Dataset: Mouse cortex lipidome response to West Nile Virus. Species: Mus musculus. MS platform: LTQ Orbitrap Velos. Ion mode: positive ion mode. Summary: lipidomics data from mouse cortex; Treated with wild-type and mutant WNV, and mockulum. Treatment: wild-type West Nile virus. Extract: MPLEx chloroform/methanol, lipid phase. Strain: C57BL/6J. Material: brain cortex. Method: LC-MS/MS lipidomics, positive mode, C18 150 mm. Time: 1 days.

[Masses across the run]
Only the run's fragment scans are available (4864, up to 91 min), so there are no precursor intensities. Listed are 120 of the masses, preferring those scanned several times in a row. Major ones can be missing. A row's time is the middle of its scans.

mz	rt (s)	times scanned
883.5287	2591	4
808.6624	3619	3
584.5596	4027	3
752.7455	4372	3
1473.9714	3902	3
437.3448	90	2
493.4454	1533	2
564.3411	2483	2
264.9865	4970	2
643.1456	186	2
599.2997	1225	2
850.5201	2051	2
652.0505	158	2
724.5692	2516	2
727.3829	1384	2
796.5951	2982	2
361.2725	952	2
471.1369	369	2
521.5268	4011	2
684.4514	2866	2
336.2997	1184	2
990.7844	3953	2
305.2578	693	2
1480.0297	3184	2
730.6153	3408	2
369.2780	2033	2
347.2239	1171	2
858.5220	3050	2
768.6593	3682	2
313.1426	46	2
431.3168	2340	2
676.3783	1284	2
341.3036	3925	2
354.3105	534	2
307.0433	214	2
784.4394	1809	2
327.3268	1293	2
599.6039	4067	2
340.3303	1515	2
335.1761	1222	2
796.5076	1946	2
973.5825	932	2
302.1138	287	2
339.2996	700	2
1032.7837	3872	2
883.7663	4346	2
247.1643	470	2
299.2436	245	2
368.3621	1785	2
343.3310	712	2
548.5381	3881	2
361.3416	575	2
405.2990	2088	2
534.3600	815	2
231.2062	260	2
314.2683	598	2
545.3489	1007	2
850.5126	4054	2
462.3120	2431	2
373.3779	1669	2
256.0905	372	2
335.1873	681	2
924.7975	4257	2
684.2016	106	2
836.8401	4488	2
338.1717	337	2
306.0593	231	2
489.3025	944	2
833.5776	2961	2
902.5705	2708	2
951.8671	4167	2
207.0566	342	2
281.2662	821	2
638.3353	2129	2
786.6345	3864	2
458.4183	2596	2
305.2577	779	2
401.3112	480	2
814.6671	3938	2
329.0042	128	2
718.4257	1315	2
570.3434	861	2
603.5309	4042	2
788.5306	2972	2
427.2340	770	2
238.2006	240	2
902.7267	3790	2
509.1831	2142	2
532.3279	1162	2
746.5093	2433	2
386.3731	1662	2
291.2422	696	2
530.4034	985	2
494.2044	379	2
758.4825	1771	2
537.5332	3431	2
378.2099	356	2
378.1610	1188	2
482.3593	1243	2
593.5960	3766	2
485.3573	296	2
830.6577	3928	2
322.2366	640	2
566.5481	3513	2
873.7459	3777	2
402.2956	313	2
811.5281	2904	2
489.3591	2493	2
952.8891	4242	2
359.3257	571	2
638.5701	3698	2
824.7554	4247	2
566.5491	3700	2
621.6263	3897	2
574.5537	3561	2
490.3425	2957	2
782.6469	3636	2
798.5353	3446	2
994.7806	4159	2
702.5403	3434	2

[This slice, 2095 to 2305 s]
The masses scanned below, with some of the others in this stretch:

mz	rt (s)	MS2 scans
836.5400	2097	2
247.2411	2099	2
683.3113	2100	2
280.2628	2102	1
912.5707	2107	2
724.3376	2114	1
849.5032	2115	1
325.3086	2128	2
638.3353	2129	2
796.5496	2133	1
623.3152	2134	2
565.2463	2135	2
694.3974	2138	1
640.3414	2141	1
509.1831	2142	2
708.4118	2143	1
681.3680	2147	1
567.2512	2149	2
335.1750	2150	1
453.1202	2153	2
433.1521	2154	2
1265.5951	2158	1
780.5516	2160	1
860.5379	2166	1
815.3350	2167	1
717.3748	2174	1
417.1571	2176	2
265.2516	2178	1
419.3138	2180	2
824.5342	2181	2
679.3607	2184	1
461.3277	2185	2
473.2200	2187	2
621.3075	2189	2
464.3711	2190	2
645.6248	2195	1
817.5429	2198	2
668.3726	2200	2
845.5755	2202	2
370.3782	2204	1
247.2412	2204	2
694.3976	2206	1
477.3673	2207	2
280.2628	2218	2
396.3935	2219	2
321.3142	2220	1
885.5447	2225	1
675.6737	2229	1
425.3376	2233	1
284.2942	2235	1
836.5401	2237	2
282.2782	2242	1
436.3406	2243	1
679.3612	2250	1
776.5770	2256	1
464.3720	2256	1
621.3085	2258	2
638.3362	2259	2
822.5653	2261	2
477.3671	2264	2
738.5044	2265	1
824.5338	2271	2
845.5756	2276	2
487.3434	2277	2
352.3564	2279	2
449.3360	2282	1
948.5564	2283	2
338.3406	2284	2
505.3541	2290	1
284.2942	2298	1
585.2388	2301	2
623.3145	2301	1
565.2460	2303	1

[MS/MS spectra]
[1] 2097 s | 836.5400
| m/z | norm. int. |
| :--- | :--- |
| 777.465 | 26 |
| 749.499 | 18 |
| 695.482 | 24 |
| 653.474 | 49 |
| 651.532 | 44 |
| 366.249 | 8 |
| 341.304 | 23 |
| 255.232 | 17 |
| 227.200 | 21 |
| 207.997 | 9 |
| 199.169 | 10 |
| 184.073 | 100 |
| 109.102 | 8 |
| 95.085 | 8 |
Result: PS 40:6, C46H78NO10P, [M+H]+; phosphatidylserine by its class-specific fragments.
Assigned peaks: 366.249 = C17H36NO7+; 341.304 = C21H41O3+; 255.232 = C16H31O2+; 227.200 = C14H27O2+; 199.169 = C12H23O2+; 109.102 = C8H13+; 95.085 = C7H11+

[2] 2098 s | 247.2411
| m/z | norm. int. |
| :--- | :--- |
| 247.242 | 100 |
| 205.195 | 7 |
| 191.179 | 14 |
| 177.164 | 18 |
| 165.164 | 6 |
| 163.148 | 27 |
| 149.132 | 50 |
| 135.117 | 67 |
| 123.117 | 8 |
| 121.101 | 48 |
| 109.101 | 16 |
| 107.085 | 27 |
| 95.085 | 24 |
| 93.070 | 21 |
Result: The ion is C18H31+. Estimated probability 1.00.
Assigned peaks: 247.242 = precursor; 205.195 = C15H25+ loss of C3H6; 191.179 = C14H23+ loss of C4H8; 177.164 = C13H21+ loss of C5H10; 165.164 = C12H21+ loss of C6H10; 163.148 = C12H19+ loss of C6H12; 149.132 = C11H17+ loss of C7H14; 135.117 = C10H15+ loss of C8H16; 123.117 = C9H15+ loss of C9H16; 121.101 = C9H13+ loss of C9H18; 109.101 = C8H13+ loss of C10H18; 107.085 = C8H11+ loss of C10H20; 95.085 = C7H11+ loss of C11H20; 93.070 = C7H9+ loss of C11H22

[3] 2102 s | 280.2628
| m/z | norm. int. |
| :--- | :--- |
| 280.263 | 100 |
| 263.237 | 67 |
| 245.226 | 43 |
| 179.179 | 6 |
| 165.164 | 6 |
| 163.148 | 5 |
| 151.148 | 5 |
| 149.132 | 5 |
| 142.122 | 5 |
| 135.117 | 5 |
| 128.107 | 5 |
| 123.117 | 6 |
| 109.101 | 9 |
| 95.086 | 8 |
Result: The ion is C18H34NO+. Estimated probability 1.00. Class: Fatty Acyls.
Assigned peaks: 280.263 = precursor; 263.237 = C18H31O+ loss of NH3; 245.226 = C18H29+ loss of H2O + NH3; 179.179 = C13H23+ loss of C5H11NO; 165.164 = C12H21+ loss of C6H13NO; 163.148 = C12H19+ loss of C6H15NO; 151.148 = C11H19+ loss of C7H15NO; 149.132 = C11H17+ loss of C7H17NO; 142.122 = C8H16NO+ loss of C10H18; 135.117 = C10H15+ loss of C8H19NO; 128.107 = C7H14NO+ loss of C11H20; 123.117 = C9H15+ loss of C9H19NO; 109.101 = C8H13+ loss of C10H21NO; 95.086 = C7H11+ loss of C11H23NO

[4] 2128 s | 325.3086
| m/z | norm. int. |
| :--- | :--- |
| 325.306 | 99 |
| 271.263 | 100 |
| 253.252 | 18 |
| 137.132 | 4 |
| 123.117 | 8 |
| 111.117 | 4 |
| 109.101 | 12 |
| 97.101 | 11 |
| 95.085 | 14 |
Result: The ion is C21H41O2+. Estimated probability 0.94.
Assigned peaks: 325.306 = precursor; 271.263 = C17H35O2+ loss of C4H6; 253.252 = C17H33O+ loss of C4H8O; 137.132 = C10H17+ loss of C11H24O2; 123.117 = C9H15+; 111.117 = C8H15+; 109.101 = C8H13+; 97.101 = C7H13+; 95.085 = C7H11+
Possible structures (probability): cyclobutyl heptadecanoate, CCCCCCCCCCCCCCCCC(=O)OC1CCC1 as [M+H]+ 18%; CCCCCCCCCCCCCCCCC(=O)OC(C)C(C)O as [M+H-H2O]+ 3%; not listed 79%

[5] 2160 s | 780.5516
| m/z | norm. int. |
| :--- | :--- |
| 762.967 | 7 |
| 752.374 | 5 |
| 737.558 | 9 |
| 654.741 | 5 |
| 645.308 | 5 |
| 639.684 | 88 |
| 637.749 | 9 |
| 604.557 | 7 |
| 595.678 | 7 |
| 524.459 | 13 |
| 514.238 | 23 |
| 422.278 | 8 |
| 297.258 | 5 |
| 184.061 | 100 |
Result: Best ion formula, uncertain: C44H79NO8P+.

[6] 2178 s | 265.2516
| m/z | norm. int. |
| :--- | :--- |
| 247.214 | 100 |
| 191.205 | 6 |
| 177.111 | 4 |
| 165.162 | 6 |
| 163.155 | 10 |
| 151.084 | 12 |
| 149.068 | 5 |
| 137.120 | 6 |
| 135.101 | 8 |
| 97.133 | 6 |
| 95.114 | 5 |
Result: The ion is C18H33O+. A better scan would help confirm this. Much of the strong signal is not assigned to this ion.

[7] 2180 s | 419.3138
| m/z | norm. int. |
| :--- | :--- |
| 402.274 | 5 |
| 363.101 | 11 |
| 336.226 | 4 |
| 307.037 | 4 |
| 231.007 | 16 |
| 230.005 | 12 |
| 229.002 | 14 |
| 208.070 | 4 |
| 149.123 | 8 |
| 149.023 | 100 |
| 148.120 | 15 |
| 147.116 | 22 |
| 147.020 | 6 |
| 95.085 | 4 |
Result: Ion C26H43O4+, likely [M+H]+ of C26H42O4; structure open. Estimated probability 0.95.
Assigned peaks: 149.023 = C8H5O3+; 147.116 = C11H15+; 95.085 = C7H11+

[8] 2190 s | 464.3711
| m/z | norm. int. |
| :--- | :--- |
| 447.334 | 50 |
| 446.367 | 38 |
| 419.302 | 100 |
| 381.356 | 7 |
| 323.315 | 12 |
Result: Best ion formula, uncertain: C28H50NO4+. A better scan would help confirm this.

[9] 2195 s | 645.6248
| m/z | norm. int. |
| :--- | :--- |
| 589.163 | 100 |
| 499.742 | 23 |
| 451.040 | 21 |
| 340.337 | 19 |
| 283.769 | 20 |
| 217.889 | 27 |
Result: Best ion formula, uncertain: C40H82N2NaO2+. This ion alone may not settle the call.

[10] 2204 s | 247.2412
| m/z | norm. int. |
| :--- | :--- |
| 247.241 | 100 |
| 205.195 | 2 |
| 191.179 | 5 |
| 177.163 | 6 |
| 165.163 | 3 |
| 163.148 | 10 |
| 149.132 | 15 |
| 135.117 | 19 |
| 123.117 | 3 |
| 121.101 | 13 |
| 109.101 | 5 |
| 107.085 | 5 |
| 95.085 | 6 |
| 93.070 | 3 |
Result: The ion is C18H31+. Estimated probability 1.00.
Assigned peaks: 247.241 = precursor; 205.195 = C15H25+ loss of C3H6; 191.179 = C14H23+ loss of C4H8; 177.163 = C13H21+ loss of C5H10; 165.163 = C12H21+ loss of C6H10; 163.148 = C12H19+ loss of C6H12; 149.132 = C11H17+ loss of C7H14; 135.117 = C10H15+ loss of C8H16; 123.117 = C9H15+ loss of C9H16; 121.101 = C9H13+ loss of C9H18; 109.101 = C8H13+ loss of C10H18; 107.085 = C8H11+ loss of C10H20; 95.085 = C7H11+ loss of C11H20; 93.070 = C7H9+ loss of C11H22

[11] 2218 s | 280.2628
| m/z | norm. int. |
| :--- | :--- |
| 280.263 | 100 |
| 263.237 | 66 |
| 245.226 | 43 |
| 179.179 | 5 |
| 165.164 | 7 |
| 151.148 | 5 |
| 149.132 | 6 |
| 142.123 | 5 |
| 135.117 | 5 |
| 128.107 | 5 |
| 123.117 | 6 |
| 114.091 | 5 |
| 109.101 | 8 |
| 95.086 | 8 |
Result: The ion is C18H34NO+. Estimated probability 1.00.
Assigned peaks: 280.263 = precursor; 263.237 = C18H31O+ loss of NH3; 245.226 = C18H29+ loss of H2O + NH3; 179.179 = C13H23+ loss of C5H11NO; 165.164 = C12H21+ loss of C6H13NO; 151.148 = C11H19+ loss of C7H15NO; 149.132 = C11H17+ loss of C7H17NO; 142.123 = C8H16NO+ loss of C10H18; 135.117 = C10H15+ loss of C8H19NO; 128.107 = C7H14NO+ loss of C11H20; 123.117 = C9H15+ loss of C9H19NO; 114.091 = C6H12NO+ loss of C12H22; 109.101 = C8H13+ loss of C10H21NO; 95.086 = C7H11+ loss of C11H23NO

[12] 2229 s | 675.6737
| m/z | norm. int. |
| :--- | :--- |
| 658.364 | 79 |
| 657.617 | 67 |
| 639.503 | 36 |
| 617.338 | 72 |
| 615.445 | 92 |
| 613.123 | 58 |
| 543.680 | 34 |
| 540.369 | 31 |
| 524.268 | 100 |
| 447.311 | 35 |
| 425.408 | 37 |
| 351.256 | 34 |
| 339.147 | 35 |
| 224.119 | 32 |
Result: Best ion formula, uncertain: C44H87N2O2+. This ion alone may not settle the call.

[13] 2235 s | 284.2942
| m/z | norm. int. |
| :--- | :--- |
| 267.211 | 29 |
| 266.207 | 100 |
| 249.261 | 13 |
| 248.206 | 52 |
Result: Best ion formula, uncertain: C18H38NO+. A better scan would help confirm this. Much of the strong signal is not assigned to this ion.

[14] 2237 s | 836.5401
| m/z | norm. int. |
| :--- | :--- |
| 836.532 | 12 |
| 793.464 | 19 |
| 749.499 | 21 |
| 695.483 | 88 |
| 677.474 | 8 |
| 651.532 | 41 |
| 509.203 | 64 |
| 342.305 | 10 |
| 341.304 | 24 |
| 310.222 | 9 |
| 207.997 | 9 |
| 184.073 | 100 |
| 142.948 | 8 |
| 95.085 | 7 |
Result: Lipid: PS 40:6 (C46H78NO10P, [M+H]+).
Assigned peaks: 695.483 = C36H72O10P+ loss of C10H7N; 341.304 = C21H41O3+; 310.222 = C14H32NO6+; 95.085 = C7H11+

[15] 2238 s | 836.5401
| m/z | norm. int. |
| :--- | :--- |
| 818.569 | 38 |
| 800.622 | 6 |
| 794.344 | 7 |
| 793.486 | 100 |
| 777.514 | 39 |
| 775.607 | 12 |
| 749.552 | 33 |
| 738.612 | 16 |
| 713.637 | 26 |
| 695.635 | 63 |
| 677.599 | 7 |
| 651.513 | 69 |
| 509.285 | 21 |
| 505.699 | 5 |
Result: The ion is C46H79NO10P+. A better scan would help confirm this.

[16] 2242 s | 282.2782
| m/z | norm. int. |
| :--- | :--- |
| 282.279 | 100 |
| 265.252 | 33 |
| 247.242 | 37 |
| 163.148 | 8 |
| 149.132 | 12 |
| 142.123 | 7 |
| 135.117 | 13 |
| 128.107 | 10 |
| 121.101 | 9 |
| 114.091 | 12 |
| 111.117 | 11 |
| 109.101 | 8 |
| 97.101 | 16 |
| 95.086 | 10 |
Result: Tentatively the lipid FA 18:1 amide (C18H35NO, [M+H]+). Estimated probability 0.50.
Assigned peaks: 282.279 = precursor; 265.252 = C18H33O+ loss of NH3; 247.242 = C18H31+ loss of H2O + NH3; 149.132 = C11H17+; 142.123 = C8H16NO+ loss of C10H20; 135.117 = C10H15+; 128.107 = C7H14NO+ loss of C11H22; 121.101 = C9H13+; 114.091 = C6H12NO+ loss of C12H24; 111.117 = C8H15+ loss of C10H21NO; 109.101 = C8H13+ loss of C10H23NO; 97.101 = C7H13+ loss of C11H23NO; 95.086 = C7H11+ loss of C11H25NO

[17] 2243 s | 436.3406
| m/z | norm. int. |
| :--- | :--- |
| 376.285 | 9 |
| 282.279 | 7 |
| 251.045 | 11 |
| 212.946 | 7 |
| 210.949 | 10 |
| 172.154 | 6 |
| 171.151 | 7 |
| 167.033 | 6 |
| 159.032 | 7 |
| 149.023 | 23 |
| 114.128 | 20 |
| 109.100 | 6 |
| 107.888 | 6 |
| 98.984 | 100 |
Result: Best ion formula, uncertain: C26H46NO4+. A better scan would help confirm this. Much of the strong signal is not assigned to this ion.

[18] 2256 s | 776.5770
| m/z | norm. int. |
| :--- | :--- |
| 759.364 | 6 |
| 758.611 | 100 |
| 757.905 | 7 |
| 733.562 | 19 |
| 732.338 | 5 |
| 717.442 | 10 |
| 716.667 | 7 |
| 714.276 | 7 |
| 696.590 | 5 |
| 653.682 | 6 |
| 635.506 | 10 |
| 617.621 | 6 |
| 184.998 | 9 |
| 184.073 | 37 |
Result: Best ion formula, uncertain: C42H83NO9P+.

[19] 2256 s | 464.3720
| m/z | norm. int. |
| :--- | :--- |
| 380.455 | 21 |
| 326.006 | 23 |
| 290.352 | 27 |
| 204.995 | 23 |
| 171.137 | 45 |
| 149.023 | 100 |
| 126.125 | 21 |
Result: Ion C28H50NO4+, likely [M+NH4]+ of C28H46O4; structure open. Estimated probability 0.70. Class: Benzene and substituted derivatives.
Assigned peaks: 171.137 = C10H19O2+; 149.023 = C8H5O3+

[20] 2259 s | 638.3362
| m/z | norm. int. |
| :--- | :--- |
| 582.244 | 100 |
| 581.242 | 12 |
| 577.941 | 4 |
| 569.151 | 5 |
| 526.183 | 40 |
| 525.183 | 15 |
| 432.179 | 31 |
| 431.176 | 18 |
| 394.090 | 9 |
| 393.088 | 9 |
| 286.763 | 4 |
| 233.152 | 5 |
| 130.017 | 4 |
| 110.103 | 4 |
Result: Best ion formula, uncertain: C33H54NO7P2+. This ion alone may not settle the call. Much of the strong signal is not assigned to this ion.

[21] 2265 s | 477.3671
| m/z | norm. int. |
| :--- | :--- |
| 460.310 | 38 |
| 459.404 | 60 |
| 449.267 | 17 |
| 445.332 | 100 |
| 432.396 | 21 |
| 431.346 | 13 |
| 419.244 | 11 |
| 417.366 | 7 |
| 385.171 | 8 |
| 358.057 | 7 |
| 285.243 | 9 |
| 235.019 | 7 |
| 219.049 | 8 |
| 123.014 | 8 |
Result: Best ion formula, uncertain: C28H49N2O4+.

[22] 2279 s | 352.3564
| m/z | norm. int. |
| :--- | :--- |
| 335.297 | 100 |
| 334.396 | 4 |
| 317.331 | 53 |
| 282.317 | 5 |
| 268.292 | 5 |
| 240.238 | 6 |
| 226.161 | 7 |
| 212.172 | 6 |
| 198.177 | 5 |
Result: The ion is C23H46NO+. A better scan would help confirm this. Much of the strong signal is not assigned to this ion.

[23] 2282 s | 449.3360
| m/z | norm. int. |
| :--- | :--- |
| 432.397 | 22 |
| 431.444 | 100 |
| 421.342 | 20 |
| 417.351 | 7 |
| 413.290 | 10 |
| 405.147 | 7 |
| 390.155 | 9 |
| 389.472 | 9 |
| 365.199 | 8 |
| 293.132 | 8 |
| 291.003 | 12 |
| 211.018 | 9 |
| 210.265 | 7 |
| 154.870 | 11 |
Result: Best ion formula, uncertain: C26H45N2O4+. A better scan would help confirm this.

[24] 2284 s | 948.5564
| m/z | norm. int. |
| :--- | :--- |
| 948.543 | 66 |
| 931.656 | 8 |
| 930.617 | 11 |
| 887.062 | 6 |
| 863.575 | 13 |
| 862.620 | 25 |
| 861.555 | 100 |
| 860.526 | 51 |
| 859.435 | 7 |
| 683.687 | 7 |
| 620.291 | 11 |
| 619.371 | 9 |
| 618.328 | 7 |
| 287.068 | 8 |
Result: Best ion formula, uncertain: C51H83NO13P+. This ion alone may not settle the call.

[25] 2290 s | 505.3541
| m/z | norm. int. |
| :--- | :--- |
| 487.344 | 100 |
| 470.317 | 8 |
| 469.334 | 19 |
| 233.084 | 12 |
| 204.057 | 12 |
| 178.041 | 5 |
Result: Precursor loses H2O to 487.344, 2 H2O to 469.334. Tentative formulas, best first: C30H50ClN2O2+, score 0.21. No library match.

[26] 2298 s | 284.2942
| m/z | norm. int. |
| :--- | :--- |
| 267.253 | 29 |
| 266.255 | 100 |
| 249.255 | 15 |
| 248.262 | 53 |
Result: Best ion formula, uncertain: C18H38NO+. Much of the strong signal is not assigned to this ion.

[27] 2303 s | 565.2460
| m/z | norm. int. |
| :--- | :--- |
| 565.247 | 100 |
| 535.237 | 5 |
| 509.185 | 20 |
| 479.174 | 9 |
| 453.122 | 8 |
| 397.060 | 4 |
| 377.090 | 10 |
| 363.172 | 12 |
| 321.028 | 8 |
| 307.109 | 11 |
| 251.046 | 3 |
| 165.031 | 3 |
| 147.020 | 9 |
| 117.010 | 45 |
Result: Precursor loses CH2O to 535.237, C4H8 to 509.185. Tentative formulas, best first: C29H43O7P2+, score 0.18. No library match.

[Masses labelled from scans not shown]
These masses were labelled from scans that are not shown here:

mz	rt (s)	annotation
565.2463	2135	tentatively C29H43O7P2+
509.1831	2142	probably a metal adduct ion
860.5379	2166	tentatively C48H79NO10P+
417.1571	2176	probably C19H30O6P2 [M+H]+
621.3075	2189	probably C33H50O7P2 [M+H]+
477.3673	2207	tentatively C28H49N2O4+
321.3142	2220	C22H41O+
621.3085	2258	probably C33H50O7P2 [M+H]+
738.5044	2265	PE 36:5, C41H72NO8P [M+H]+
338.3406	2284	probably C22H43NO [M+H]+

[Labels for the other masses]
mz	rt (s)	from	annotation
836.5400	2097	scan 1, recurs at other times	PS 40:6, C46H78NO10P [M+H]+ (perhaps background, or a peak's tail)
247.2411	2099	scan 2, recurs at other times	C18H31+ (perhaps background, or a peak's tail)
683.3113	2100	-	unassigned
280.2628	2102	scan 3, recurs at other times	C18H34NO+ (perhaps background, or a peak's tail)
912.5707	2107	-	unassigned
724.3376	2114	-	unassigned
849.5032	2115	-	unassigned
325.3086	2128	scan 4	C21H41O2+
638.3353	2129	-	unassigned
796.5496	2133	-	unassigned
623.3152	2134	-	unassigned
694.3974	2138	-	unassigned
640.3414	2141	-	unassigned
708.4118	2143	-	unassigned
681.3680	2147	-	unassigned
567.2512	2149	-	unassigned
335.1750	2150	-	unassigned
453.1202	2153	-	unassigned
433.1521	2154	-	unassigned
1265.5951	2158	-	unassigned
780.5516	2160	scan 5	tentatively C44H79NO8P+
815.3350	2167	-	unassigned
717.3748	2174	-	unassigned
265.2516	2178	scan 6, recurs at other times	probably C18H33O+ (the spectrum may be mixed) (perhaps background, or a peak's tail)
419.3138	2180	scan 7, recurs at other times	probably C26H42O4 [M+H]+ (perhaps background, or a peak's tail)
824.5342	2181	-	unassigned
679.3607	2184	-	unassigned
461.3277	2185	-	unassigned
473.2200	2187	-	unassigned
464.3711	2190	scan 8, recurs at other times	tentatively C28H50NO4+ (perhaps background, or a peak's tail)
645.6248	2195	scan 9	tentatively C40H82N2NaO2+
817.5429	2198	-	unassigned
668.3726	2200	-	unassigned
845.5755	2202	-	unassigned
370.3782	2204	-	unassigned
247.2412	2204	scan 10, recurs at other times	C18H31+ (perhaps background, or a peak's tail)
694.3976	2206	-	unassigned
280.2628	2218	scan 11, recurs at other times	C18H34NO+ (perhaps background, or a peak's tail)
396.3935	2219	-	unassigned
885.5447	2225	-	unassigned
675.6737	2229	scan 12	tentatively C44H87N2O2+
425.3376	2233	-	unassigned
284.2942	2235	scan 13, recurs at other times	tentatively C18H38NO+ (the spectrum may be mixed) (perhaps background, or a peak's tail)
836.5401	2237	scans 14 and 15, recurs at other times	PS 40:6, C46H78NO10P [M+H]+ (perhaps background, or a peak's tail)
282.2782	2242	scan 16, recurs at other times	tentatively FA 18:1 amide, C18H35NO [M+H]+, usually a lab contaminant (perhaps background, or a peak's tail)
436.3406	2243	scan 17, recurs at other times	tentatively C26H46NO4+ (the spectrum may be mixed) (perhaps background, or a peak's tail)
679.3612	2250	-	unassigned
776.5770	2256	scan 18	tentatively C42H83NO9P+
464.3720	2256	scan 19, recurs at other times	probably C28H46O4 [M+NH4]+ (perhaps background, or a peak's tail)
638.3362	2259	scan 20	tentatively C33H54NO7P2+ (the spectrum may be mixed)
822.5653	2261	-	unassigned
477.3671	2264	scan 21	tentatively C28H49N2O4+
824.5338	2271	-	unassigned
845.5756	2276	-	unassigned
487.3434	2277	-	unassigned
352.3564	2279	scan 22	probably C23H46NO+ (the spectrum may be mixed)
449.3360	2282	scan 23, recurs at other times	tentatively C26H45N2O4+ (perhaps background, or a peak's tail)
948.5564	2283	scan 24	tentatively C51H83NO13P+
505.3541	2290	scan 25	unassigned
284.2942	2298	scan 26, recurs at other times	tentatively C18H38NO+ (the spectrum may be mixed) (perhaps background, or a peak's tail)
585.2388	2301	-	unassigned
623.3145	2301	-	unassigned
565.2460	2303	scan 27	unassigned